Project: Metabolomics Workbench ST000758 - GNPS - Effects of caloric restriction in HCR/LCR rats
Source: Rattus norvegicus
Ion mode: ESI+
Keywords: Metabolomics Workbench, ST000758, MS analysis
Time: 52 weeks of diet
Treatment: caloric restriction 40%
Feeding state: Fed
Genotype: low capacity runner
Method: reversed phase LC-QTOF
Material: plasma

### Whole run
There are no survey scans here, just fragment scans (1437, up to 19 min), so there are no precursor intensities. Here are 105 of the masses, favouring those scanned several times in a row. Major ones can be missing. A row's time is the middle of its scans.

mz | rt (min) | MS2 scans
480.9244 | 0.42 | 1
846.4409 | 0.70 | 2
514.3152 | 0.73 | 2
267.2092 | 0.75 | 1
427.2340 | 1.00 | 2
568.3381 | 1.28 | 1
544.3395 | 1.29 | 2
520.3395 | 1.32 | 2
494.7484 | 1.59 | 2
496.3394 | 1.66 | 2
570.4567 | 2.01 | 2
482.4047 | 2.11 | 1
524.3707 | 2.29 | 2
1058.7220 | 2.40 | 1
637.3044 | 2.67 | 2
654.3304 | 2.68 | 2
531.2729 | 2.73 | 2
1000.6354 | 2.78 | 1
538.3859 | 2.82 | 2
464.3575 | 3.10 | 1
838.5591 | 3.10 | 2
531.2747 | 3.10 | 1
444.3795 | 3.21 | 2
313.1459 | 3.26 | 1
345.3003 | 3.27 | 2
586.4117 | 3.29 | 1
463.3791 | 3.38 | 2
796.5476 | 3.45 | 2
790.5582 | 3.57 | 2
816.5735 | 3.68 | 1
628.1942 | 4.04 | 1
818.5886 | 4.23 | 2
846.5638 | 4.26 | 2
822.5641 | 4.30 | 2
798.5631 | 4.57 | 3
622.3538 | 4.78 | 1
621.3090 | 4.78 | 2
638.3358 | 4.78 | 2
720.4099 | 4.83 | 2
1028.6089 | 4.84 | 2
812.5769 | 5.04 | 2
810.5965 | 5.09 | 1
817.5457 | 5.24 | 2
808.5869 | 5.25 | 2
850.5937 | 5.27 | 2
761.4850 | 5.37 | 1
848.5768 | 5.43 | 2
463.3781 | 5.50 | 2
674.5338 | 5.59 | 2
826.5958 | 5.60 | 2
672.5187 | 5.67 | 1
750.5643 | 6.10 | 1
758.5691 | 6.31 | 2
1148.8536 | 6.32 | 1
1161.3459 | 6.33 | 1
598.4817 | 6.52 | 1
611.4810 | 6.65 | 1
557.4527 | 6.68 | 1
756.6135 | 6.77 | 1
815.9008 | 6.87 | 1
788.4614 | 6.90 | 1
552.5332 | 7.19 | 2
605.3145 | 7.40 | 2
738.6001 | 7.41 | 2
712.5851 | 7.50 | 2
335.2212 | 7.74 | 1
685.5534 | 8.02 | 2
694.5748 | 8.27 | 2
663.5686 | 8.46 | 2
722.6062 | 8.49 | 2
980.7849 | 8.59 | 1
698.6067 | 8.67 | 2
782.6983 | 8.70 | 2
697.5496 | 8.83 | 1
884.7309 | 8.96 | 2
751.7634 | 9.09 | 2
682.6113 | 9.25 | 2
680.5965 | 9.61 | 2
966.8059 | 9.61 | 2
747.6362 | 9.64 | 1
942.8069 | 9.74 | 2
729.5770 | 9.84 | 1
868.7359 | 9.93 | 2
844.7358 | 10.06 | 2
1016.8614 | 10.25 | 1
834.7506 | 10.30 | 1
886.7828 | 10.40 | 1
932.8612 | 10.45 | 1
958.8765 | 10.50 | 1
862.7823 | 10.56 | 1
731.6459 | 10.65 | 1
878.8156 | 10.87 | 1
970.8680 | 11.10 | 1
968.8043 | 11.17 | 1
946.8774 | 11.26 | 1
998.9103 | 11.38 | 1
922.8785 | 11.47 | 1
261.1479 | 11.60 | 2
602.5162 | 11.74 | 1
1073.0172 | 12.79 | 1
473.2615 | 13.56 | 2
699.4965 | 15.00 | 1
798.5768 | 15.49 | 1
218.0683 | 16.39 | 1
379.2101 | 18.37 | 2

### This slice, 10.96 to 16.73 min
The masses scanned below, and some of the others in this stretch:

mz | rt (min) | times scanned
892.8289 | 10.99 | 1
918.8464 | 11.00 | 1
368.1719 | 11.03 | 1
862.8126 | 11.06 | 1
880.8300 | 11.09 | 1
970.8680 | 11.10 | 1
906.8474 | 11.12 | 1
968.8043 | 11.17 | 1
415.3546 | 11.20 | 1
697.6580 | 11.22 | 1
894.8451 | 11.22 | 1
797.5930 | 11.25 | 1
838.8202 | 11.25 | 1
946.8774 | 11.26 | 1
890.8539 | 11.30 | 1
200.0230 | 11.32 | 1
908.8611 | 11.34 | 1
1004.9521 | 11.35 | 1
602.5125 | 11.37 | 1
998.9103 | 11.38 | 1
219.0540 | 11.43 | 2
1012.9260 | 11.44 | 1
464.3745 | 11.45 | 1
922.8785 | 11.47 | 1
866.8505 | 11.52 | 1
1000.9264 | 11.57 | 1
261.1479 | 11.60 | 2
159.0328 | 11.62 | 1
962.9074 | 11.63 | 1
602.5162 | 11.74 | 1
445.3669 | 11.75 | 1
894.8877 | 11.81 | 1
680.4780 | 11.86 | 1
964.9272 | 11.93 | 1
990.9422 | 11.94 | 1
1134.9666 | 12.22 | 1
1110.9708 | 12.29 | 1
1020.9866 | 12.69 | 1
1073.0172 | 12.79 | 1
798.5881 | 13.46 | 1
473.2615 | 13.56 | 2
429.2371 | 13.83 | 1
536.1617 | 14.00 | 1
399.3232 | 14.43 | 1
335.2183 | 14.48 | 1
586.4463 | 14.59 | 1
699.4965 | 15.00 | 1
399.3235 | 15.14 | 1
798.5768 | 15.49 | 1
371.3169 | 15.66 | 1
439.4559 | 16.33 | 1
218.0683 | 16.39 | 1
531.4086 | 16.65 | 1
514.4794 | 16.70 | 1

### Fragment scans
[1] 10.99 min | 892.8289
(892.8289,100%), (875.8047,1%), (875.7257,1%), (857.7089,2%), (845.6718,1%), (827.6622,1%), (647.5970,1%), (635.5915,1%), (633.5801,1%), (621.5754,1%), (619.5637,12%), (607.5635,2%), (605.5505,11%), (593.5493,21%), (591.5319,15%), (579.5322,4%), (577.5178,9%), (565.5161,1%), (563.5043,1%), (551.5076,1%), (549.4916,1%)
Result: triacylglycerol; TG 53:1; C56H106O6; [M+NH4]+. Sum composition; the individual chains are not resolved.
Peak formulas, by exact mass:
549.4916 = C35H65O4+
563.5043 = C36H67O4+
565.5161 = C36H69O4+
577.5178 = C37H69O4+
579.5322 = C37H71O4+
591.5319 = C38H71O4+
593.5493 = C38H73O4+
605.5505 = C39H73O4+
607.5635 = C39H75O4+
619.5637 = C40H75O4+
633.5801 = C41H77O4+
875.8047 = C56H107O6+ (loss of NH3)
892.8289 = C56H110NO6+ (precursor)

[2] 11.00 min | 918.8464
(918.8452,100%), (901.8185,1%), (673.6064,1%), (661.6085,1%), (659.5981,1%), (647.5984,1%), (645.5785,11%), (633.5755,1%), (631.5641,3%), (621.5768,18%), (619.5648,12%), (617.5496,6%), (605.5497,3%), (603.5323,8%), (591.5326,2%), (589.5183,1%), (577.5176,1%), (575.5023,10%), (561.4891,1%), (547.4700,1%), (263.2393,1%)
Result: triacylglycerol; TG 55:2; C58H108O6; [M+NH4]+. Sum composition; the individual chains are not resolved.
Peak formulas, by exact mass:
547.4700 = C35H63O4+
561.4891 = C36H65O4+
575.5023 = C37H67O4+
577.5176 = C37H69O4+
589.5183 = C38H69O4+
591.5326 = C38H71O4+
603.5323 = C39H71O4+
605.5497 = C39H73O4+
617.5496 = C40H73O4+
619.5648 = C40H75O4+
631.5641 = C41H75O4+
645.5785 = C42H77O4+
647.5984 = C42H79O4+
659.5981 = C43H79O4+
661.6085 = C43H81O4+
901.8185 = C58H109O6+ (loss of NH3)
918.8452 = C58H112NO6+ (precursor)

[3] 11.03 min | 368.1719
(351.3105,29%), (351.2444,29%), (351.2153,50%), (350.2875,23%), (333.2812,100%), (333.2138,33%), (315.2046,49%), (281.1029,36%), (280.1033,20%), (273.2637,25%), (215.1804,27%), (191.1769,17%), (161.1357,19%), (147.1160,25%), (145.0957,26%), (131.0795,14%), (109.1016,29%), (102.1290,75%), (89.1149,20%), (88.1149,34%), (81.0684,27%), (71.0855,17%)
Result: Low-mass fragments fit 109.1016 C8H13+, 71.0855 C5H11+. Formula: undetermined. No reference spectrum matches.

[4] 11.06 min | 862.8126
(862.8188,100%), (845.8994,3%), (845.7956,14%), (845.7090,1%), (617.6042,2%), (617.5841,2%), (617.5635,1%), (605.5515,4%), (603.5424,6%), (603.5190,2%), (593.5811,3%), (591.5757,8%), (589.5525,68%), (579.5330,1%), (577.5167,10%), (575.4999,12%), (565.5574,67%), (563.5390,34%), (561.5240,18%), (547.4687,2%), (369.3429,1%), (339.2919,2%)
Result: Best ion formula, uncertain: C55H108NO5+.
Peak formulas, by exact mass:
561.5240 = C37H69O3+
563.5390 = C37H71O3+
565.5574 = C37H73O3+
577.5167 = C37H69O4+
589.5525 = C39H73O3+
605.5515 = C39H73O4+
845.7956 = C55H105O5+ (loss of NH3)
862.8188 = C55H108NO5+ (precursor)

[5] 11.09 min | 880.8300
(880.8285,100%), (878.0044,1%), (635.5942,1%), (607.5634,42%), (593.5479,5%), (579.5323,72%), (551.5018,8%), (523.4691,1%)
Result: Level 3: TG 52:0 | C55H106O6 | [M+NH4]+. Sum composition; the individual chains are not resolved.
Peak formulas, by exact mass:
551.5018 = C35H67O4+
579.5323 = C37H71O4+
593.5479 = C38H73O4+
607.5634 = C39H75O4+
880.8285 = C55H110NO6+ (precursor)

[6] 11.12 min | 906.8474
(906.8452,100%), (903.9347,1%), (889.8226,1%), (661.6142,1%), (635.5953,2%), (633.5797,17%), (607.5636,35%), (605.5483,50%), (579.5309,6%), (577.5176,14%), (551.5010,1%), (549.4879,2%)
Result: [M+NH4]+ of TG 54:1, C57H108O6 (rule-based lipid annotation). Sum composition; the individual chains are not resolved.
Peak formulas, by exact mass:
577.5176 = C37H69O4+
579.5309 = C37H71O4+
605.5483 = C39H73O4+
607.5636 = C39H75O4+
633.5797 = C41H77O4+
906.8452 = C57H112NO6+ (precursor)

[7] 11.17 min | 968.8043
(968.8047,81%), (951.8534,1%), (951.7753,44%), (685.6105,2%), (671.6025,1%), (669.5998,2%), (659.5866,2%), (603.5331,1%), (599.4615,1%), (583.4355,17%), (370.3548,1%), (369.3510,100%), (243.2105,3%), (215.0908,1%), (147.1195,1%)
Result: Best ion formula, uncertain: C64H106NO5+. Confidence 0.56.
Peak formulas, by exact mass:
369.3510 = C27H45+
583.4355 = C37H59O5+
951.7753 = C64H103O5+ (loss of NH3)
968.8047 = C64H106NO5+ (precursor)

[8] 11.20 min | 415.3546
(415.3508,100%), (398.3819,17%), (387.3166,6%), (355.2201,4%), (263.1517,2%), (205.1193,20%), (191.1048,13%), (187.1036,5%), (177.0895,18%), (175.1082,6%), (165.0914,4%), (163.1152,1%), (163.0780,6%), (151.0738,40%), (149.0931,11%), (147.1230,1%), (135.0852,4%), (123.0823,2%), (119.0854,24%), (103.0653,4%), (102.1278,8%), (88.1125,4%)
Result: Low-mass fragments fit 119.0854 C9H11+, 102.1278 C6H16N+, 88.1125 C5H14N+. Formula: undetermined. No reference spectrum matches.

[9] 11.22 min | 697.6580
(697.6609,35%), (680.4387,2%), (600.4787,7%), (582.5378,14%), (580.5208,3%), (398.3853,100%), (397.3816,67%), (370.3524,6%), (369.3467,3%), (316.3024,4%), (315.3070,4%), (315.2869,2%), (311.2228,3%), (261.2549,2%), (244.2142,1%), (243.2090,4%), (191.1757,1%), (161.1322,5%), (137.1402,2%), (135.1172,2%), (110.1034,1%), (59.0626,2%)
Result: Reads as inorganic or metal-containing ion. A better scan would help confirm this. Confidence 0.73.

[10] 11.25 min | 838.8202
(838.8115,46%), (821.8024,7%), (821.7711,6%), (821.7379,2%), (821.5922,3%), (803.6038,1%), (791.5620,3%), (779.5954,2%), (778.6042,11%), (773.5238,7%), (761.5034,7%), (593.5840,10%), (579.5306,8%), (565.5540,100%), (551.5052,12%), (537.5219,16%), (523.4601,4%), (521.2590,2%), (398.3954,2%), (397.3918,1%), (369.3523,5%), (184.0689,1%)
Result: Formula: undetermined. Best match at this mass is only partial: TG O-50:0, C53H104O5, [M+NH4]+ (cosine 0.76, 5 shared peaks).

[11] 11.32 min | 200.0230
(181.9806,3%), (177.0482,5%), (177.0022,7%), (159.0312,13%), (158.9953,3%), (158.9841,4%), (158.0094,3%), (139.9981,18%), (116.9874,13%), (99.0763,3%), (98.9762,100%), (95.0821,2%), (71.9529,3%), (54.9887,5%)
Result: Probably not a sample metabolite as such: calcium adduct ion, CaC6H10NO4+. Confidence 0.80.

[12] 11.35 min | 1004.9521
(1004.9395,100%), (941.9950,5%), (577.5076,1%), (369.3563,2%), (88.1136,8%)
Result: Best ion formula, uncertain: C64H126NO6+. A better scan would help confirm this.

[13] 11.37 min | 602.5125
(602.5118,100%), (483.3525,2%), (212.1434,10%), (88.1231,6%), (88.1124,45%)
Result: Best ion formula, uncertain: C38H68NO4+. A better scan would help confirm this. Confidence 0.77.
Peak formulas, by exact mass:
88.1124 = C5H14N+
212.1434 = C15H18N+
602.5118 = C38H68NO4+ (precursor)
Candidates, with the chance of each:
0.10 CCCCCNC(=O)CCCCCCCCCCCCCOC1CC2(C)C(O)CCC2C2CCC3CC(=O)CCC3(C)C12 as [M+H]+
0.07 CCCCCCCCCCCCCCCCCCCCCCCCCCCCCc1cc(=O)c2c(O)cc(O)cc2o1 as [M+NH4]+
0.83 not listed

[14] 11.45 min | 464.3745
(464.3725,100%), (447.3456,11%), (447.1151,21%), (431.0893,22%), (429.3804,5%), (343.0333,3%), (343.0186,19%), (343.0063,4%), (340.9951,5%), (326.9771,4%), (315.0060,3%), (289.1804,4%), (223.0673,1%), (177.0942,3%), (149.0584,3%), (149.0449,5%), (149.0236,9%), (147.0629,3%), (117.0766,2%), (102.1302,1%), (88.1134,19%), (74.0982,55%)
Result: Best ion formula, uncertain: C28H50NO4+. A better scan would help confirm this.

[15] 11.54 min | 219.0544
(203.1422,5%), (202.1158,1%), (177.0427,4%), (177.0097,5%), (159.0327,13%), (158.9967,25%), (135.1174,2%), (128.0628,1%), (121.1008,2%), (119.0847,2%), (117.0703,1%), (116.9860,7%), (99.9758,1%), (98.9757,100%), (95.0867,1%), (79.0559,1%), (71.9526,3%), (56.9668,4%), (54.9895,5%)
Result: Reads as metal adduct ion. Confidence 0.60.

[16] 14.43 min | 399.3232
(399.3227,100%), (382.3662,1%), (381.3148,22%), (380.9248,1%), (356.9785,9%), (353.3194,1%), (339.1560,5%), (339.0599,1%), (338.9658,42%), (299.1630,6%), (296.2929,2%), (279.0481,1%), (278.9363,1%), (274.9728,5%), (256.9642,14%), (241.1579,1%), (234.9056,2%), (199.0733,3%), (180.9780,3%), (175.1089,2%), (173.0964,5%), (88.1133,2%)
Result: Best ion formula, uncertain: C27H43O2+. This spectrum alone may not be enough to confirm it.

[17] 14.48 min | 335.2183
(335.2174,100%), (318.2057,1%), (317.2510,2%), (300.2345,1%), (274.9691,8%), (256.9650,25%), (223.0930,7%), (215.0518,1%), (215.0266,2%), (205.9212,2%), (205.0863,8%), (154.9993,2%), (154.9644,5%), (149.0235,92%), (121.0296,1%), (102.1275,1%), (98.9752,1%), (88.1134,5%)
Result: Best ion formula, uncertain: C18H32NaO4+. This spectrum alone may not be enough to confirm it.

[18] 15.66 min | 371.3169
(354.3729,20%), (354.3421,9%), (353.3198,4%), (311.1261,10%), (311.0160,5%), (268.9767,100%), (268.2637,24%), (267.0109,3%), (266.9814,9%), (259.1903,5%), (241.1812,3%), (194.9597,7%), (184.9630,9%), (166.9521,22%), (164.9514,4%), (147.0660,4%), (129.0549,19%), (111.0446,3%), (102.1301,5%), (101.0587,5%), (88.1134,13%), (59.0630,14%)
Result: Likely formula C22H42O4 ([M+H]+, ion C22H43O4+).

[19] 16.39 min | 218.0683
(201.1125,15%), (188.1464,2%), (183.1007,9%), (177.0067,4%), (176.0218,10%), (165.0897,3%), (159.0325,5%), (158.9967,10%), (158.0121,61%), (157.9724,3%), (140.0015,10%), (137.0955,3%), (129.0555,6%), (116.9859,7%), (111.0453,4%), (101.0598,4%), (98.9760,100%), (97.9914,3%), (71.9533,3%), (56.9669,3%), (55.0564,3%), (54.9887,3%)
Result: Probably not a sample metabolite as such: calcium adduct ion, CaC7H16NO4+. Confidence 0.62.

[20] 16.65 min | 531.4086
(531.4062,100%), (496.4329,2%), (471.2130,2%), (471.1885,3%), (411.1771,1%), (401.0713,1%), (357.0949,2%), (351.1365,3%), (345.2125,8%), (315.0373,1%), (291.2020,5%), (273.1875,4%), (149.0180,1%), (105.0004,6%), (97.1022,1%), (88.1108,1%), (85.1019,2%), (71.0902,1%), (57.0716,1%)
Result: Ion formula C30H59O5S+; adduct and structure open.

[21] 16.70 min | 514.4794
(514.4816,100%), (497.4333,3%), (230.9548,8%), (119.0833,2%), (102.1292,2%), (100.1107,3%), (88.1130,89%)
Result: Low-mass fragments fit 88.1130 C5H14N+. Formula candidates: C31H64NO4+, score 0.43. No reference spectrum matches.

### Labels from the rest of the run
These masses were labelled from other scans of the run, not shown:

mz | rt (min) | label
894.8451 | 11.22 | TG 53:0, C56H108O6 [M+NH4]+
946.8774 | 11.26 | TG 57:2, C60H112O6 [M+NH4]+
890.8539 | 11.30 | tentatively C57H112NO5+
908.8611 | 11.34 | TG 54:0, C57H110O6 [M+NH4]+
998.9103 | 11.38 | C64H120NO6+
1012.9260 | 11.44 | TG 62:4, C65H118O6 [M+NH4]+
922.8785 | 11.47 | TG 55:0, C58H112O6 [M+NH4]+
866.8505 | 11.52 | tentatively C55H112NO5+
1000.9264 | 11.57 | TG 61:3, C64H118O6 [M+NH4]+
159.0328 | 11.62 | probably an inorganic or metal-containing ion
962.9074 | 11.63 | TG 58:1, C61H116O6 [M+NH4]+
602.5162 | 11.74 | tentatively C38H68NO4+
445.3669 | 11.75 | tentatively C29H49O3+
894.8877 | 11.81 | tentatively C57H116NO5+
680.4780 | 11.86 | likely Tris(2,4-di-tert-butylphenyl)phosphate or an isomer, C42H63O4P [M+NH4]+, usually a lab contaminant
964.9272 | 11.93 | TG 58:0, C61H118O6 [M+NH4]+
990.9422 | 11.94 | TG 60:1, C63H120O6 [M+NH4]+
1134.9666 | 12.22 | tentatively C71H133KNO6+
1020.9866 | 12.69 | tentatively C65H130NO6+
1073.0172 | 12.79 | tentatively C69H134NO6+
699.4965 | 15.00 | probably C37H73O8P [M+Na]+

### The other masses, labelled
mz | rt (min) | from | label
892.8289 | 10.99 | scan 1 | TG 53:1, C56H106O6 [M+NH4]+
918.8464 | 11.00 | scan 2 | TG 55:2, C58H108O6 [M+NH4]+
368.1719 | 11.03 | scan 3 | unlabelled
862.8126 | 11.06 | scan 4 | tentatively C55H108NO5+
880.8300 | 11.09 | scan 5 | TG 52:0, C55H106O6 [M+NH4]+
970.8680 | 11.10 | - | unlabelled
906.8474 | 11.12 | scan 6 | TG 54:1, C57H108O6 [M+NH4]+
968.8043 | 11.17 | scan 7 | tentatively C64H106NO5+
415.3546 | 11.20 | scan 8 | unlabelled
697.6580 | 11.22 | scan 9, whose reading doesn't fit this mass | unlabelled
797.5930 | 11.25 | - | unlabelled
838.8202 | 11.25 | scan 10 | unlabelled
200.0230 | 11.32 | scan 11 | probably a calcium adduct ion
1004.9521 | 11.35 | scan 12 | tentatively C64H126NO6+
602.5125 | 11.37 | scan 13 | tentatively C38H68NO4+
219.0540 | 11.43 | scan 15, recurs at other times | probably a metal adduct ion (perhaps background, or a peak's tail)
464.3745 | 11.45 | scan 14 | tentatively C28H50NO4+
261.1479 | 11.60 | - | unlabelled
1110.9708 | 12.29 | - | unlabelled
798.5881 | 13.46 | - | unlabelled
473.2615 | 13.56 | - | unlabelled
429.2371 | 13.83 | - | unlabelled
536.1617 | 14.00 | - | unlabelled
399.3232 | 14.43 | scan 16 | tentatively C27H43O2+
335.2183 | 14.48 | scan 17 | tentatively C18H32NaO4+
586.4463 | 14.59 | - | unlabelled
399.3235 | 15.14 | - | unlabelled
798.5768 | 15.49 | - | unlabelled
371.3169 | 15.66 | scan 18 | probably C22H42O4 [M+H]+
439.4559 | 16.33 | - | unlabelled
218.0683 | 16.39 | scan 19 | probably a calcium adduct ion
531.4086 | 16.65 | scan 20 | probably C30H59O5S+
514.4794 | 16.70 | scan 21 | unlabelled